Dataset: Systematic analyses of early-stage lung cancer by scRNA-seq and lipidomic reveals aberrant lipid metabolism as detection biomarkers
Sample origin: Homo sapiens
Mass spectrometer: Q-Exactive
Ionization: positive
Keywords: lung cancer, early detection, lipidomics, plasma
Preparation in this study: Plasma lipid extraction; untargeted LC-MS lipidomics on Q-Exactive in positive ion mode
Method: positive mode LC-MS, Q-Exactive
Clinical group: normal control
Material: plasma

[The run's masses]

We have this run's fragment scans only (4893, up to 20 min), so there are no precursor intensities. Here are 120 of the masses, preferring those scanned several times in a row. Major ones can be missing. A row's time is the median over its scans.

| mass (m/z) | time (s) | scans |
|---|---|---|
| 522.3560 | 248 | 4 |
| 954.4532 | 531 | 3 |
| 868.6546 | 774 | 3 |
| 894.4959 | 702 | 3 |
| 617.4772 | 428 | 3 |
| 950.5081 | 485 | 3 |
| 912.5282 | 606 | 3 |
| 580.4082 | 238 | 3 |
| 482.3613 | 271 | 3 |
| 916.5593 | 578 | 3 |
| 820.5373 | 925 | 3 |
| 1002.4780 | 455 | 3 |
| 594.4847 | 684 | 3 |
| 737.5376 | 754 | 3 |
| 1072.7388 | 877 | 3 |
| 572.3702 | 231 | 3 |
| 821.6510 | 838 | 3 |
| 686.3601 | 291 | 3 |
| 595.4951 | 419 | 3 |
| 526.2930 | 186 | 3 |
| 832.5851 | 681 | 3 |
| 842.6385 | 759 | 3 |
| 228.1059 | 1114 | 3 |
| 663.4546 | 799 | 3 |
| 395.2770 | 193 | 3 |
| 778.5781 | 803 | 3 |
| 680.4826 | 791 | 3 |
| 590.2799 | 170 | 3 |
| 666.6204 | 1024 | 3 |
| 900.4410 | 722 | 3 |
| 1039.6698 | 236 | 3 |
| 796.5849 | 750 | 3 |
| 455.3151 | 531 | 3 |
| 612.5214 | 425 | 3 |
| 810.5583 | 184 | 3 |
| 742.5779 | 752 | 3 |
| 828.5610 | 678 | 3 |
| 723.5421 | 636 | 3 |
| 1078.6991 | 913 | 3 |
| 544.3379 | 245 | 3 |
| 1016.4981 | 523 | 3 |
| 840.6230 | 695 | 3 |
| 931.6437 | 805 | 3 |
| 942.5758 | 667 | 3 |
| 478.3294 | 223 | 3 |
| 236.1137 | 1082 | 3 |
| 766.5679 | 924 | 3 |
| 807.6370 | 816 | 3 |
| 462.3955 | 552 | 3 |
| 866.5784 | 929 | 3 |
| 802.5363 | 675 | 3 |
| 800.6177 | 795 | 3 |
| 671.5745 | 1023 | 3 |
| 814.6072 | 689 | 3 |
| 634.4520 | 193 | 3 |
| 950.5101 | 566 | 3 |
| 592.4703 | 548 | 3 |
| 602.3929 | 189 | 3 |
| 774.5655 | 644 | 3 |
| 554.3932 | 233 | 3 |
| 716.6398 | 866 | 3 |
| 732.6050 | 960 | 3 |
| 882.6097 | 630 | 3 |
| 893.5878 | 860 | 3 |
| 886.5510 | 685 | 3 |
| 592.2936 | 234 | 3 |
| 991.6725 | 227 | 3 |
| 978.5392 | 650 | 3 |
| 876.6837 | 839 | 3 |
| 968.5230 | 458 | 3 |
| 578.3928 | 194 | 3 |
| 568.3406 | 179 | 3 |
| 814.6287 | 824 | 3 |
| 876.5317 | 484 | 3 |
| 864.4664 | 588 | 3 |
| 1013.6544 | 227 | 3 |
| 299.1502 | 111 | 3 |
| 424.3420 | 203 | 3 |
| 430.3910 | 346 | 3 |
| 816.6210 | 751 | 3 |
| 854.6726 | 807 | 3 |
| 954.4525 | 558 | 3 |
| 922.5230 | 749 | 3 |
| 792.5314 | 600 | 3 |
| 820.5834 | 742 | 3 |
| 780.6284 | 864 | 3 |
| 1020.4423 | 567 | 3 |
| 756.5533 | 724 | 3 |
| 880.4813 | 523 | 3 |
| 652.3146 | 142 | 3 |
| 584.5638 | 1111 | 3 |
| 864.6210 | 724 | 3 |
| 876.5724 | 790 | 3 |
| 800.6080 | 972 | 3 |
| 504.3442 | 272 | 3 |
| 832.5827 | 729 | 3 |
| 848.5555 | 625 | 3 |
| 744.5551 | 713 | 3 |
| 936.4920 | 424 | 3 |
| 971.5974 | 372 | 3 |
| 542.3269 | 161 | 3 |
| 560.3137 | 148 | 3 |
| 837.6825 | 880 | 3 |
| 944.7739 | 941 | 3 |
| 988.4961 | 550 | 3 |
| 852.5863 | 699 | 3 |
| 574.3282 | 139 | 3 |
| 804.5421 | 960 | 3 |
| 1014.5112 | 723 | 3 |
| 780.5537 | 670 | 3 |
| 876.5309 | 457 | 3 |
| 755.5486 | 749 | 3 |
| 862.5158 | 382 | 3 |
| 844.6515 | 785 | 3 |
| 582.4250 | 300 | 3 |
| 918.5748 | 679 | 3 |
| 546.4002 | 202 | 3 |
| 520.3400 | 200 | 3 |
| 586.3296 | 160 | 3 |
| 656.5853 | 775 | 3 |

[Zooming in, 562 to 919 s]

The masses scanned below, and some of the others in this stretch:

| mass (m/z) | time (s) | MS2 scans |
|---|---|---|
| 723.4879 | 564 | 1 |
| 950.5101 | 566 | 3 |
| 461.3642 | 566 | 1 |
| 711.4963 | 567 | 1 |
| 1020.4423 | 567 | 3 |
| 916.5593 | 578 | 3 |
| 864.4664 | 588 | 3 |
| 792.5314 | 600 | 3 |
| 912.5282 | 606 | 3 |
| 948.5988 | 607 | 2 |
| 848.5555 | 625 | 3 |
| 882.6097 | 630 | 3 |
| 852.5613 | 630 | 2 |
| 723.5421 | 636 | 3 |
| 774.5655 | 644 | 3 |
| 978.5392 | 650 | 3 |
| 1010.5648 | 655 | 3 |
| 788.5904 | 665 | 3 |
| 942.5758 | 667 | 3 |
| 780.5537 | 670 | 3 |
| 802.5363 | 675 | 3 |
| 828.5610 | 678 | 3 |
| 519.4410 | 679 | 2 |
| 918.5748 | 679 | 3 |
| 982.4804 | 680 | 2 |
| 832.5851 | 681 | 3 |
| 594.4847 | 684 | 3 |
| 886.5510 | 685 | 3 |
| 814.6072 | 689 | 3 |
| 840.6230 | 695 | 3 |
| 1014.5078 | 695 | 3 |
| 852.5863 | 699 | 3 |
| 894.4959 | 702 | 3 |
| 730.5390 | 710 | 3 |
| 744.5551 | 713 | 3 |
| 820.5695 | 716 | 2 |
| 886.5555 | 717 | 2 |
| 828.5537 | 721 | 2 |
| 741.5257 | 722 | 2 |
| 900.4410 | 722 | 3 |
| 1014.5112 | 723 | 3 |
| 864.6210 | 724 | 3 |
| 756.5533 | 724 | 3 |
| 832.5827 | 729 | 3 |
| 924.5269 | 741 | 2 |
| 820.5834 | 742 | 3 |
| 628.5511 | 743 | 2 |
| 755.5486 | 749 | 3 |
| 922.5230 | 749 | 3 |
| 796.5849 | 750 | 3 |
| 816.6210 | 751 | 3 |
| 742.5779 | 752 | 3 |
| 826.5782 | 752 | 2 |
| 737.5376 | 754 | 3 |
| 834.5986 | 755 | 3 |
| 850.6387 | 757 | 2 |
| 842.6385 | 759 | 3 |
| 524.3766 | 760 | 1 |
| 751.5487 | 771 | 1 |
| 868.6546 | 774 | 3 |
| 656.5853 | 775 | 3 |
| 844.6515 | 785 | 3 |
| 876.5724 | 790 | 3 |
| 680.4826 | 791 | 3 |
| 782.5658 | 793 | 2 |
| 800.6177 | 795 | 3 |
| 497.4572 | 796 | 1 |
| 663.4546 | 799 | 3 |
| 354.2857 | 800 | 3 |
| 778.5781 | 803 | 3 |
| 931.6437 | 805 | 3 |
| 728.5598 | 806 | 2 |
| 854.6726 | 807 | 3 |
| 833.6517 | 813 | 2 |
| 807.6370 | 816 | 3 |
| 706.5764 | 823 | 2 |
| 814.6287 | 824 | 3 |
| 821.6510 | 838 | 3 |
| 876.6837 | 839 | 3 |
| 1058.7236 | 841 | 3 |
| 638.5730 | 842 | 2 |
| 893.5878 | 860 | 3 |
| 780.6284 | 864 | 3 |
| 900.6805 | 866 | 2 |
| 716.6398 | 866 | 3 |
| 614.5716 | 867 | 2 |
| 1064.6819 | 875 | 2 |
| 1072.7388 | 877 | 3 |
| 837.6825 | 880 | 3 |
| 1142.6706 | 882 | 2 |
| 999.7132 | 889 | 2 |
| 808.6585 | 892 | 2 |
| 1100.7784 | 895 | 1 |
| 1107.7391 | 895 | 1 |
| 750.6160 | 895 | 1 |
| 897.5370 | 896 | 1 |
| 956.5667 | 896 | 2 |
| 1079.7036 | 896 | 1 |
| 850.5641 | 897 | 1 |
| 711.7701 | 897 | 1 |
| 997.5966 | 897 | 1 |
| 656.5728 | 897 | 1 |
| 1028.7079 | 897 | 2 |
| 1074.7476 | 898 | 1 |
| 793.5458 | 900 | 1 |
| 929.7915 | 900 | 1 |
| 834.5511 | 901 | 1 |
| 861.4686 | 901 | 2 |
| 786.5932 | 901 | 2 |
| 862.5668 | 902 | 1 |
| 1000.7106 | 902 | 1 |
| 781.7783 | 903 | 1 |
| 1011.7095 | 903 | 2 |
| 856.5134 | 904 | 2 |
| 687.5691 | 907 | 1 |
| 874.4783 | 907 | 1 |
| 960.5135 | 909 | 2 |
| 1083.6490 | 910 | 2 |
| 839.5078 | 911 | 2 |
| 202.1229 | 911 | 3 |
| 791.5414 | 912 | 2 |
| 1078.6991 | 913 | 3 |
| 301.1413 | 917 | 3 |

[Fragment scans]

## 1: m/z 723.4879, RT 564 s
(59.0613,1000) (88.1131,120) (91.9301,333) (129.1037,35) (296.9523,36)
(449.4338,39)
Small ions: 88.1131 C5H14N+, 59.0613 C2H7N2+.

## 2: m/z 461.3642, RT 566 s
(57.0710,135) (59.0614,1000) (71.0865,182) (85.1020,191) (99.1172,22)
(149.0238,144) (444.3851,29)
Composition C29H49O4+; not identified further. Some main peaks are unassigned, so the spectrum may be mixed.

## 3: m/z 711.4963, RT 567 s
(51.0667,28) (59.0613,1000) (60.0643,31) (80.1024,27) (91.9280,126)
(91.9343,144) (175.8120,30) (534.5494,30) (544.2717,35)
Ion formula probably C40H72O8P+. This ion alone may not settle the call. Some main peaks are unassigned, so the spectrum may be mixed.

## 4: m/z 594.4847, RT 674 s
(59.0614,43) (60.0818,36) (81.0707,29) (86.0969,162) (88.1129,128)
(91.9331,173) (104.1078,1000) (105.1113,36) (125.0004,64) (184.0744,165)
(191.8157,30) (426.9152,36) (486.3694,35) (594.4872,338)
Likely formula C32H68NO6P ([M+H]+, ion C32H69NO6P+). Confidence 0.90.
Assigned peaks: 594.4872 precursor; 125.0004 C2H6O4P+; 104.1078 C5H14NO+; 88.1129 C5H14N+; 86.0969 C5H12N+

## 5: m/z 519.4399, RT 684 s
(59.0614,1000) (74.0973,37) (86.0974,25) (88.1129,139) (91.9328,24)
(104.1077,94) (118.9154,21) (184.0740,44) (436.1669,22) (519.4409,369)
Composition C31H60NaO4+; not identified further. This ion alone may not settle the call. Some main peaks are unassigned, so the spectrum may be mixed.

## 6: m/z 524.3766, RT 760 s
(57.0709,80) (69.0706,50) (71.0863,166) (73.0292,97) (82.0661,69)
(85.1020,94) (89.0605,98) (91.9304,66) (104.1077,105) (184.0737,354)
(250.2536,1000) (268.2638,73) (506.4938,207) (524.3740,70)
Ion formula probably C26H55NO7P+. A better scan would help confirm this. Confidence 0.84.
Assigned peaks: 524.3740 precursor; 268.2638 C17H34NO+; 250.2536 C17H32N+; 104.1077 C5H14NO+; 85.1020 C6H13+; 82.0661 C5H8N+; 73.0292 C3H5O2+; 71.0863 C5H11+; 69.0706 C5H9+; 57.0709 C4H9+

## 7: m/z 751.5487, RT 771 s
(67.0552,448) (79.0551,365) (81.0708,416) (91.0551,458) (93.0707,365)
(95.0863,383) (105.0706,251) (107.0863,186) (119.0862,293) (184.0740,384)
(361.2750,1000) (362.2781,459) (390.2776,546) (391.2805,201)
Composition C43H77NO7P+; not identified further. Confidence 0.95. Likely class: Glycerophospholipids. The selected precursor is its M+1 isotope peak.

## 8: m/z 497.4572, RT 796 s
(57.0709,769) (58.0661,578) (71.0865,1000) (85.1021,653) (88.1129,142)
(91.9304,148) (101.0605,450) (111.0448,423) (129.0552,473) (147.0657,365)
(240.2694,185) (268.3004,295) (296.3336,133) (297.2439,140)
Composition C31H61O4+; not identified further. Confidence 0.92.
Assigned peaks: 297.2439 C18H33O3+; 147.0657 C6H11O4+; 129.0552 C6H9O3+; 111.0448 C6H7O2+; 101.0605 C5H9O2+; 85.1021 C6H13+; 71.0865 C5H11+; 57.0709 C4H9+

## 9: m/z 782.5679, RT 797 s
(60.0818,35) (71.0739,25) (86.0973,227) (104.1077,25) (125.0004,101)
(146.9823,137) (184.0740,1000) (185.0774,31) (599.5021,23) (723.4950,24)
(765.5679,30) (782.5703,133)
Composition C42H82NNaO8P+; not identified further. Confidence 0.95.
Assigned peaks: 782.5703 precursor; 146.9823 C2H5NaO4P+; 86.0973 C5H12N+

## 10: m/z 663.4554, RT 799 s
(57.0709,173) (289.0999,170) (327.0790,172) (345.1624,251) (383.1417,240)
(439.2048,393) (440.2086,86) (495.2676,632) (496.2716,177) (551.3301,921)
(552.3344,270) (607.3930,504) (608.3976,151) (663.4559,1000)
Tris(2,4-di-tert-butylphenyl)phosphate, C42H63O4P, [M+H]+, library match (level 2). SMILES CC(C)(C)c1ccc(OP(=O)(Oc2ccc(C(C)(C)C)cc2C(C)(C)C)Oc2ccc(C(C)(C)C)cc2C(C)(C)C)c(C(C)(C)C)c1.
Assigned peaks: 663.4559 precursor; 607.3930 C38H56O4P+ loss of C4H8; 551.3301 C34H48O4P+; 495.2676 C30H40O4P+; 439.2048 C26H32O4P+; 383.1417 C22H24O4P+; 327.0790 C18H16O4P+

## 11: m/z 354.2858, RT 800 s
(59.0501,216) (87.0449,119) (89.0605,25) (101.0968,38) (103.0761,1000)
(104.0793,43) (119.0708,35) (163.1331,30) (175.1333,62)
Likely formula C17H36O6 ([M+NH4]+, ion C17H40NO6+). Confidence 0.95. Likely class: Organooxygen compounds.
Chance of each structure for C17H36O6 [M+NH4]+: 0.42 CCCCOCCOCCOCOCCOCCOCCCC; 0.58 other
Assigned peaks: 175.1333 C9H19O3+; 103.0761 C5H11O2+; 87.0449 C4H7O2+; 59.0501 C3H7O+

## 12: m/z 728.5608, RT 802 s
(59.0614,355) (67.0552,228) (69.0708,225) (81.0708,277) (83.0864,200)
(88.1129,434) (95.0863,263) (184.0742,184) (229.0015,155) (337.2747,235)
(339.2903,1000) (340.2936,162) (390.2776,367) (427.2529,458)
Composition C41H79NO7P+; not identified further. Confidence 0.99.
Assigned peaks: 390.2776 C20H41NO4P+; 339.2903 C21H39O3+; 337.2747 C21H37O3+; 95.0863 C7H11+; 88.1129 C5H14N+; 83.0864 C6H11+; 81.0708 C6H9+; 69.0708 C5H9+; 67.0552 C5H7+

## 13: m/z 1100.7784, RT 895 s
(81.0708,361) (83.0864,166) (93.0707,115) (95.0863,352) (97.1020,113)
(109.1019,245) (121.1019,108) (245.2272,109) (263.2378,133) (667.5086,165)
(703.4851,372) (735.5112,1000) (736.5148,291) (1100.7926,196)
Small ions: 121.1019 C9H13+, 109.1019 C8H13+, 97.1020 C7H13+, 95.0863 C7H11+, 93.0707 C7H9+, 83.0864 C6H11+, 81.0708 C6H9+.

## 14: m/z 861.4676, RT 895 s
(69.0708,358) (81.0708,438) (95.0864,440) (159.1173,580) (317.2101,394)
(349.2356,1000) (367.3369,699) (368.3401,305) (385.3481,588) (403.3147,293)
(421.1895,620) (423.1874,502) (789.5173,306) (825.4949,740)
Losses from the precursor: HCl to 825.4949. Small ions: 95.0864 C7H11+, 81.0708 C6H9+, 69.0708 C5H9+.

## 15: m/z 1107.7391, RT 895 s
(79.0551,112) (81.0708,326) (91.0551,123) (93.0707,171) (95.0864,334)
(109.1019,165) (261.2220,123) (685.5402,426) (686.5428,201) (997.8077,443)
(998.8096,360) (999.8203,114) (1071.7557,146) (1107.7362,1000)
Small ions: 109.1019 C8H13+, 95.0864 C7H11+, 93.0707 C7H9+, 91.0551 C7H7+, 81.0708 C6H9+, 79.0551 C6H7+. Often a marker: 91.0551 (benzyl or tropylium); isomers are possible.

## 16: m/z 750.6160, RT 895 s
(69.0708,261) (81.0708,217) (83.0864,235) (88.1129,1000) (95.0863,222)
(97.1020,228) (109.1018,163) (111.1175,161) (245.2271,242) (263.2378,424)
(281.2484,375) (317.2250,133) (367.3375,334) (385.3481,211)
Candidate ion formulas, none certain: C45H85NO5P+, score 0.16. Small ions: 111.1175 C8H15+, 109.1018 C8H13+, 97.1020 C7H13+, 95.0863 C7H11+, 88.1129 C5H14N+, 83.0864 C6H11+, 81.0708 C6H9+, 69.0708 C5H9+.

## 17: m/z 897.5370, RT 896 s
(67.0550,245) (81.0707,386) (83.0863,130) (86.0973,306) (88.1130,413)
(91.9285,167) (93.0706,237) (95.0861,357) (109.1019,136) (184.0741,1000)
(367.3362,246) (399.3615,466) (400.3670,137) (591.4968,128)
Small ions: 109.1019 C8H13+, 95.0861 C7H11+, 93.0706 C7H9+, 88.1130 C5H14N+, 86.0973 C5H12N+, 83.0863 C6H11+, 81.0707 C6H9+, 67.0550 C5H7+.

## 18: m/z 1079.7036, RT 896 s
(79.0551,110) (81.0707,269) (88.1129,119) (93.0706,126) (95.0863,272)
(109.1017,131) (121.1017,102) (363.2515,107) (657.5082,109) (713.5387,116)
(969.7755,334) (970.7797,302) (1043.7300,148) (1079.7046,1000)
Losses from the precursor: HCl to 1043.7300. Small ions: 121.1017 C9H13+, 109.1017 C8H13+, 95.0863 C7H11+, 93.0706 C7H9+, 88.1129 C5H14N+, 81.0707 C6H9+, 79.0551 C6H7+.

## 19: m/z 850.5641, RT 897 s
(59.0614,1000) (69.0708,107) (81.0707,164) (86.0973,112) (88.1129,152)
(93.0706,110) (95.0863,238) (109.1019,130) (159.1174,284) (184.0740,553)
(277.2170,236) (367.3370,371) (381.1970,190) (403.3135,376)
Ion formula probably C47H81NO10P+. This spectrum alone may not be enough to confirm it. Confidence 0.52.
Assigned peaks: 367.3370 C27H43+; 277.2170 C18H29O2+; 159.1174 C12H15+; 109.1019 C8H13+; 95.0863 C7H11+; 93.0706 C7H9+; 88.1129 C5H14N+; 86.0973 C5H12N+; 81.0707 C6H9+; 69.0708 C5H9+

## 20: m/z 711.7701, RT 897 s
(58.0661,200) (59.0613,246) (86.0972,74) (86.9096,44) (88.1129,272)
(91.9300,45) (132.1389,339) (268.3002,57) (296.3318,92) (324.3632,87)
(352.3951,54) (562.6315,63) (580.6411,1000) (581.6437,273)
Small ions: 132.1389 C7H18NO+, 88.1129 C5H14N+, 86.0972 C5H12N+, 59.0613 C2H7N2+, 58.0661 C3H8N+.

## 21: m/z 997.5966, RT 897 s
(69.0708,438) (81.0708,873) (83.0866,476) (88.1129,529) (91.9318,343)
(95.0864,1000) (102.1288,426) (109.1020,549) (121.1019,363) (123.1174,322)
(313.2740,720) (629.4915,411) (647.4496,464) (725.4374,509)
Small ions: 123.1174 C9H15+, 121.1019 C9H13+, 109.1020 C8H13+, 102.1288 C6H16N+, 95.0864 C7H11+, 88.1129 C5H14N+, 83.0866 C6H11+, 81.0708 C6H9+, 69.0708 C5H9+.

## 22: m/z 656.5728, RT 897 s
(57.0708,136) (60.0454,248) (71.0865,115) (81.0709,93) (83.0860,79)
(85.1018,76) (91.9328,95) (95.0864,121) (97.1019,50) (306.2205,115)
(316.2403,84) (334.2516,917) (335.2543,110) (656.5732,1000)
Ion formula probably C41H79KNO2+. This ion alone may not settle the call. Confidence 0.60.
Assigned peaks: 656.5732 precursor; 334.2516 C19H37KNO+; 316.2403 C19H35KN+; 306.2205 C17H33KNO+; 97.1019 C7H13+; 95.0864 C7H11+; 85.1018 C6H13+; 83.0860 C6H11+; 81.0709 C6H9+; 71.0865 C5H11+; 60.0454 C2H6NO+; 57.0708 C4H9+

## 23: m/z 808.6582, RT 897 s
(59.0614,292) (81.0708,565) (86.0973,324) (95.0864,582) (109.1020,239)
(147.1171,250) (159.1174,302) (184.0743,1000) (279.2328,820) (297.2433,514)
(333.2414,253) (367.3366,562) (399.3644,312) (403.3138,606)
Small ions: 109.1020 C8H13+, 95.0864 C7H11+, 86.0973 C5H12N+, 81.0708 C6H9+, 59.0614 C2H7N2+.

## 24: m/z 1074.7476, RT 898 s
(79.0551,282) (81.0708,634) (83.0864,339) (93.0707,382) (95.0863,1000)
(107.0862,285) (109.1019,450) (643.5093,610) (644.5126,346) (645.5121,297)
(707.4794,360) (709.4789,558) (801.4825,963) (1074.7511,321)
Small ions: 109.1019 C8H13+, 107.0862 C8H11+, 95.0863 C7H11+, 93.0707 C7H9+, 83.0864 C6H11+, 81.0708 C6H9+, 79.0551 C6H7+.

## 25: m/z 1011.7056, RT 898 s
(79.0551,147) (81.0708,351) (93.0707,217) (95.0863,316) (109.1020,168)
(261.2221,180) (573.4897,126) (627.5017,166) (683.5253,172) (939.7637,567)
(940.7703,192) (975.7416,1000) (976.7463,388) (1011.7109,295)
Small ions: 109.1020 C8H13+, 95.0863 C7H11+, 93.0707 C7H9+, 81.0708 C6H9+, 79.0551 C6H7+.

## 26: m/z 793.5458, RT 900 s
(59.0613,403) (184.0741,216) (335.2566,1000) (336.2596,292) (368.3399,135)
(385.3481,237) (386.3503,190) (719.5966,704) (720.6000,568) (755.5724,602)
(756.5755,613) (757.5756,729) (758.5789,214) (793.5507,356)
Losses from the precursor: HCl to 757.5756. Small ions: 59.0613 C2H7N2+.

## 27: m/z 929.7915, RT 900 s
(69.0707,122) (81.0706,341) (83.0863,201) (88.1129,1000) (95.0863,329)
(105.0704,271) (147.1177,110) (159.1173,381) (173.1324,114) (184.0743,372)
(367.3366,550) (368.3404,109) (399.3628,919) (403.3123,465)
Small ions: 147.1177 C11H15+, 105.0704 C8H9+, 95.0863 C7H11+, 88.1129 C5H14N+, 83.0863 C6H11+, 81.0706 C6H9+, 69.0707 C5H9+.

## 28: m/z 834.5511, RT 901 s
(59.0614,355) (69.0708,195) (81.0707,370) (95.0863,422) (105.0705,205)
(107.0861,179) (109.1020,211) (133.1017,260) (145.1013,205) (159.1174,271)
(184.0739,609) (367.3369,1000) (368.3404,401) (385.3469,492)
Small ions: 109.1020 C8H13+, 107.0861 C8H11+, 105.0705 C8H9+, 95.0863 C7H11+, 81.0707 C6H9+, 69.0708 C5H9+, 59.0614 C2H7N2+.

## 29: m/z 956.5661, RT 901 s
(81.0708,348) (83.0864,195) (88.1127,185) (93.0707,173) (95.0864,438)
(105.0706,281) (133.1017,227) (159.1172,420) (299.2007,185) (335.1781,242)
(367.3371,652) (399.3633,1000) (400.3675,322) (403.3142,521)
Small ions: 105.0706 C8H9+, 95.0864 C7H11+, 93.0707 C7H9+, 88.1127 C5H14N+, 83.0864 C6H11+, 81.0708 C6H9+.

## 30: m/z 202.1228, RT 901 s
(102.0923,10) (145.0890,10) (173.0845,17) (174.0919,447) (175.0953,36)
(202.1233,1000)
Tentatively 6-ethoxy-2,4-dimethylquinoline, CCOc1ccc2nc(C)cc(C)c2c1 (C13H15NO, [M+H]+). Confidence 0.67.
Chance of each structure for C13H15NO [M+H]+: 0.67 6-ethoxy-2,4-dimethylquinoline, CCOc1ccc2nc(C)cc(C)c2c1; 0.33 other
Assigned peaks: 202.1233 precursor; 174.0919 C11H12NO+ loss of C2H4

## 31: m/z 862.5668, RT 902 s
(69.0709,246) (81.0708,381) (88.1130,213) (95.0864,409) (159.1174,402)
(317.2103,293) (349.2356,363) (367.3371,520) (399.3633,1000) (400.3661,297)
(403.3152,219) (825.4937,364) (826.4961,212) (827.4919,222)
Small ions: 95.0864 C7H11+, 88.1130 C5H14N+, 81.0708 C6H9+, 69.0709 C5H9+.

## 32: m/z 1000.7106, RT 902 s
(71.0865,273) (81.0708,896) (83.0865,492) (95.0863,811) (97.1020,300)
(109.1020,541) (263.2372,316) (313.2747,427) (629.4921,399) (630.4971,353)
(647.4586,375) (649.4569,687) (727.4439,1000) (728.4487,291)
Small ions: 109.1020 C8H13+, 97.1020 C7H13+, 95.0863 C7H11+, 83.0865 C6H11+, 81.0708 C6H9+, 71.0865 C5H11+.

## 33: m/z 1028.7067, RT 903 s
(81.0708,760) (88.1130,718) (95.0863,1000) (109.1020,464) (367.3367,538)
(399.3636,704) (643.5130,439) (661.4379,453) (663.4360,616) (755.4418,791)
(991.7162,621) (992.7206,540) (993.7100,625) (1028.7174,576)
Small ions: 109.1020 C8H13+, 95.0863 C7H11+, 88.1130 C5H14N+, 81.0708 C6H9+.

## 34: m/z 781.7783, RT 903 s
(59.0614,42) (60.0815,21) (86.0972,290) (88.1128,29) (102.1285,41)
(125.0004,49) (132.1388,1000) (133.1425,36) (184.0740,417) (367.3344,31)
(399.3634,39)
Small ions: 132.1388 C7H18NO+, 86.0972 C5H12N+.

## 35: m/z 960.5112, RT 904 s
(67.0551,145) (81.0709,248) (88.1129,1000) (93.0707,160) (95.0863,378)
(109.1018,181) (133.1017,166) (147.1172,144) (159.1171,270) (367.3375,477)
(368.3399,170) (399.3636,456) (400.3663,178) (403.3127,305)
Ion formula probably C47H78NO19+. This spectrum alone may not be enough to confirm it. Confidence 0.54.
Assigned peaks: 399.3636 C28H47O+; 367.3375 C27H43+; 159.1171 C12H15+; 147.1172 C11H15+; 133.1017 C10H13+; 109.1018 C8H13+; 95.0863 C7H11+; 93.0707 C7H9+; 81.0709 C6H9+; 67.0551 C5H7+

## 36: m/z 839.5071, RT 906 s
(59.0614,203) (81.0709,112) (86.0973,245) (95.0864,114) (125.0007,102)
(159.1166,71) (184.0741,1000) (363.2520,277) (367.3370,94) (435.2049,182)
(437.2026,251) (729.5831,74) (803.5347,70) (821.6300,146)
Small ions: 95.0864 C7H11+, 86.0973 C5H12N+, 81.0709 C6H9+, 59.0614 C2H7N2+.

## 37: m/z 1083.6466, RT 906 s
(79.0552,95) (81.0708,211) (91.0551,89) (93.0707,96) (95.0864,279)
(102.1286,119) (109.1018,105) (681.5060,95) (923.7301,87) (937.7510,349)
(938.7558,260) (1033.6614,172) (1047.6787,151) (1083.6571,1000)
Losses from the precursor: HCl to 1047.6787. Small ions: 109.1018 C8H13+, 102.1286 C6H16N+, 95.0864 C7H11+, 93.0707 C7H9+, 91.0551 C7H7+, 81.0708 C6H9+, 79.0552 C6H7+. Often a marker: 91.0551 (benzyl or tropylium); isomers are possible.

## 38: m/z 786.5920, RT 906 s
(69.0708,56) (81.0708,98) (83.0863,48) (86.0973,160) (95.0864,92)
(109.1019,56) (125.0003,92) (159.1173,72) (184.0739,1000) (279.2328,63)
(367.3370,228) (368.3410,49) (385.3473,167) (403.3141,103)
Small ions: 109.1019 C8H13+, 95.0864 C7H11+, 86.0973 C5H12N+, 81.0708 C6H9+, 69.0708 C5H9+.

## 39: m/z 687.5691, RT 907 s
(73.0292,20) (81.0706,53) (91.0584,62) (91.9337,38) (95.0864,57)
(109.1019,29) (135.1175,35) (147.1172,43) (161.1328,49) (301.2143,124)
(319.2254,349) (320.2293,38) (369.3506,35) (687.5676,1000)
Probably CE 18:2;O, C45H76O3, as [M+Na]+. Confidence 0.78.
Assigned peaks: 687.5676 precursor; 319.2254 C18H32NaO3+; 301.2143 C18H30NaO2+; 161.1328 C12H17+; 147.1172 C11H15+; 135.1175 C10H15+; 109.1019 C8H13+; 95.0864 C7H11+; 81.0706 C6H9+; 73.0292 C3H5O2+

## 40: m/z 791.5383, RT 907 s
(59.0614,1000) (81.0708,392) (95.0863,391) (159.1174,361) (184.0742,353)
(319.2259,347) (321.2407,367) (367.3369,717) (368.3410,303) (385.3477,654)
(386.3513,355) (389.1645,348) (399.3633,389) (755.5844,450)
Small ions: 95.0863 C7H11+, 81.0708 C6H9+, 59.0614 C2H7N2+.

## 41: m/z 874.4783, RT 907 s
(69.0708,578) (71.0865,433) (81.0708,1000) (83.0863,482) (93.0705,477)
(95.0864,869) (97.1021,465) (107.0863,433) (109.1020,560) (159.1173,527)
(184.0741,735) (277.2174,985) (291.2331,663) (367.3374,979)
Small ions: 109.1020 C8H13+, 107.0863 C8H11+, 97.1021 C7H13+, 95.0864 C7H11+, 93.0705 C7H9+, 83.0863 C6H11+, 81.0708 C6H9+, 71.0865 C5H11+, 69.0708 C5H9+.

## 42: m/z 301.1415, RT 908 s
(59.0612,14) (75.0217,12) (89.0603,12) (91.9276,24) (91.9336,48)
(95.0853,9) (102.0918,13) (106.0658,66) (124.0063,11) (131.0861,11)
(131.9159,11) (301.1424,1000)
Ion formula probably C16H22NaO4+. A better scan would help confirm this.

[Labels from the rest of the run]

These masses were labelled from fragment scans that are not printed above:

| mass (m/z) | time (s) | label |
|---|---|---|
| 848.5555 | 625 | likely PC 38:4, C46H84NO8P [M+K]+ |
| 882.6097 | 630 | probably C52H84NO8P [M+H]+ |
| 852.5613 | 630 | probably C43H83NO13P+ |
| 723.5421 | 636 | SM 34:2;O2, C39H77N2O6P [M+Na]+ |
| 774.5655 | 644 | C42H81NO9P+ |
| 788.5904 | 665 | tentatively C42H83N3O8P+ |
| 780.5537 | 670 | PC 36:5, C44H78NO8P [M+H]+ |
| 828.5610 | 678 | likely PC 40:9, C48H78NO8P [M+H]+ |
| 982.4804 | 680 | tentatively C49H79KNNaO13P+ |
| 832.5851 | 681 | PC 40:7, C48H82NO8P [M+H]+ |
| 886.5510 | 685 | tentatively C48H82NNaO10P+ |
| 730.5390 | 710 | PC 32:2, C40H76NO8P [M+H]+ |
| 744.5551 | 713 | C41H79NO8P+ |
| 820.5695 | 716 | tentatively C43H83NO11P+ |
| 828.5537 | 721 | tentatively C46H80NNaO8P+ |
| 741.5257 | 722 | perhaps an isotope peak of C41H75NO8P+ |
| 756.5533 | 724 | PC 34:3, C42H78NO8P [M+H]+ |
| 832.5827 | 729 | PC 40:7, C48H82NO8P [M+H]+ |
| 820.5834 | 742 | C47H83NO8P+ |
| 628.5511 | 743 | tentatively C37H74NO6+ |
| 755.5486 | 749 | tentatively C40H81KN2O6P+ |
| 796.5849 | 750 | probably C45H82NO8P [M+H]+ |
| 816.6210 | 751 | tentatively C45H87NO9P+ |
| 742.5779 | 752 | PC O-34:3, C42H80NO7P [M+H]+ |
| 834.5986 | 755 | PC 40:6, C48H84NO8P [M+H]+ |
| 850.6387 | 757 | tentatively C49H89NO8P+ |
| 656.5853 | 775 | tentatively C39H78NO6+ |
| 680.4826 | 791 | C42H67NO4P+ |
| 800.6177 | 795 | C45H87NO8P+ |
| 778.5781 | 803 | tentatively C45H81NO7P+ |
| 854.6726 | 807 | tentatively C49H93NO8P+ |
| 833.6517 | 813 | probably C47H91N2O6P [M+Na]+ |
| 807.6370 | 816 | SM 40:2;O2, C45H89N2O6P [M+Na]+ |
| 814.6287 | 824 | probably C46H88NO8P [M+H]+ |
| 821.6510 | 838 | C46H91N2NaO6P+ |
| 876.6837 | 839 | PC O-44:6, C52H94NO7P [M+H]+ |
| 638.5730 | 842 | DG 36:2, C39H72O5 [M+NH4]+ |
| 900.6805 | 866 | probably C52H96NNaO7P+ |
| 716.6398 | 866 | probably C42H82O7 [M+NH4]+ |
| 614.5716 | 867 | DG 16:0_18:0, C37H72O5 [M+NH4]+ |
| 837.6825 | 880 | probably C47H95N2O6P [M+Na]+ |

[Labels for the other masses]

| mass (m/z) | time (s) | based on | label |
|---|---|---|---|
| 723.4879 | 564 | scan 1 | no label |
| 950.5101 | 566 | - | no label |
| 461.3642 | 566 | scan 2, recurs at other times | probably C29H49O4+ (the spectrum may be mixed) (perhaps background, or a peak's tail) |
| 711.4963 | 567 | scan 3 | tentatively C40H72O8P+ (the spectrum may be mixed) |
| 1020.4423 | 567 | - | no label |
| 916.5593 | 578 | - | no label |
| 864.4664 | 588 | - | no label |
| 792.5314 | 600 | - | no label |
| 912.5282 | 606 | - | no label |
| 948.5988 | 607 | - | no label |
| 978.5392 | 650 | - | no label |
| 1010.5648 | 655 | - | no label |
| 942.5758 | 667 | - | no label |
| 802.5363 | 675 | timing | probably [M+Na]+ of the molecule that gives 780.5537 (PC 36:5) |
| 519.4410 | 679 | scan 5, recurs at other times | probably C31H60NaO4+ (the spectrum may be mixed) (perhaps background, or a peak's tail) |
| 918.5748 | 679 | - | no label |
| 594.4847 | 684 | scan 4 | probably C32H68NO6P [M+H]+ |
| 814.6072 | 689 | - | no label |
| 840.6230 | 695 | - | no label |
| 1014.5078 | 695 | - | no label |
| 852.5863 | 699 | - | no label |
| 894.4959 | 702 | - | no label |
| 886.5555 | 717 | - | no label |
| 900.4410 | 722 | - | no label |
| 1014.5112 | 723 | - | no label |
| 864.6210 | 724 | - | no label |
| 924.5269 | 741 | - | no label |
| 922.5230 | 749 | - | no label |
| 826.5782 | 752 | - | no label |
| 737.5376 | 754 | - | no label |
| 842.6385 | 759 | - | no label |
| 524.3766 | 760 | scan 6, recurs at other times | tentatively C26H55NO7P+ (perhaps background, or a peak's tail) |
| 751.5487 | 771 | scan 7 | perhaps an isotope peak of C43H77NO7P+ |
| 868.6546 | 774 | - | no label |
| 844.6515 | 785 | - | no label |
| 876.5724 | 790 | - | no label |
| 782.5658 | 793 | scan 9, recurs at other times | C42H82NNaO8P+ (perhaps background, or a peak's tail) |
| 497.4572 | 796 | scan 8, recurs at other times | C31H61O4+ (perhaps background, or a peak's tail) |
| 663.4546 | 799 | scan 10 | putatively Tris(2,4-di-tert-butylphenyl)phosphate, C42H63O4P [M+H]+, usually a lab contaminant |
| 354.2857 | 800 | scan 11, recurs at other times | probably C17H36O6 [M+NH4]+ (perhaps background, or a peak's tail) |
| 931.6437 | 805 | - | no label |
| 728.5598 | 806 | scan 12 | C41H79NO7P+ |
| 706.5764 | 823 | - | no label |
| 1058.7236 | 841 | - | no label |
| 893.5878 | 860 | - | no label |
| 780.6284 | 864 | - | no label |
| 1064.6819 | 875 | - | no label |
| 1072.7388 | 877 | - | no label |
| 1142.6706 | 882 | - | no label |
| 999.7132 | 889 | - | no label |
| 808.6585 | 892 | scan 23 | no label |
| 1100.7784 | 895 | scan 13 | no label |
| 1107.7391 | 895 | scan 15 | no label |
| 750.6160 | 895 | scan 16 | no label |
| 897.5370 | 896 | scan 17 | no label |
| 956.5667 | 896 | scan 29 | no label |
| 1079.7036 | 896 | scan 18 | no label |
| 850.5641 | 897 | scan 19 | tentatively C47H81NO10P+ |
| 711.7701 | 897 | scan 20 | no label |
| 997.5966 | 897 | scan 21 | no label |
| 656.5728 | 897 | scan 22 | tentatively C41H79KNO2+ |
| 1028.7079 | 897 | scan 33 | no label |
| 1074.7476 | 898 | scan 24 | no label |
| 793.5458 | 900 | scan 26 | no label |
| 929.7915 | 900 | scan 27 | no label |
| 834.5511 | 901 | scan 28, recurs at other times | no label (perhaps background, or a peak's tail) |
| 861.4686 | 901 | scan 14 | no label |
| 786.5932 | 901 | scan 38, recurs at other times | no label (perhaps background, or a peak's tail) |
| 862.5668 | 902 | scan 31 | no label |
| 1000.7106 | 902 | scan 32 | no label |
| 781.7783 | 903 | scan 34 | no label |
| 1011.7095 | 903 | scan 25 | no label |
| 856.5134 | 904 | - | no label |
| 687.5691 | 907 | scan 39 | likely CE 18:2;O, C45H76O3 [M+Na]+ |
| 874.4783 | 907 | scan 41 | no label |
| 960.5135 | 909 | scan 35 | tentatively C47H78NO19+ |
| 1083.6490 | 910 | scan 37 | no label |
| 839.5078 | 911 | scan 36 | no label |
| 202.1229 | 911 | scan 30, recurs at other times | tentatively 6-ethoxy-2,4-dimethylquinoline, C13H15NO [M+H]+ (perhaps background, or a peak's tail) |
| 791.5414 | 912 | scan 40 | no label |
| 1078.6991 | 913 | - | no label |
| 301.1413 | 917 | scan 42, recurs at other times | tentatively C16H22NaO4+ (perhaps background, or a peak's tail) |

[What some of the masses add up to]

- At 670 s, 2 masses probably come from one molecule, PC 36:5 (C44H78NO8P): 780.5537 [M+H]+ and 802.5363 [M+Na]+.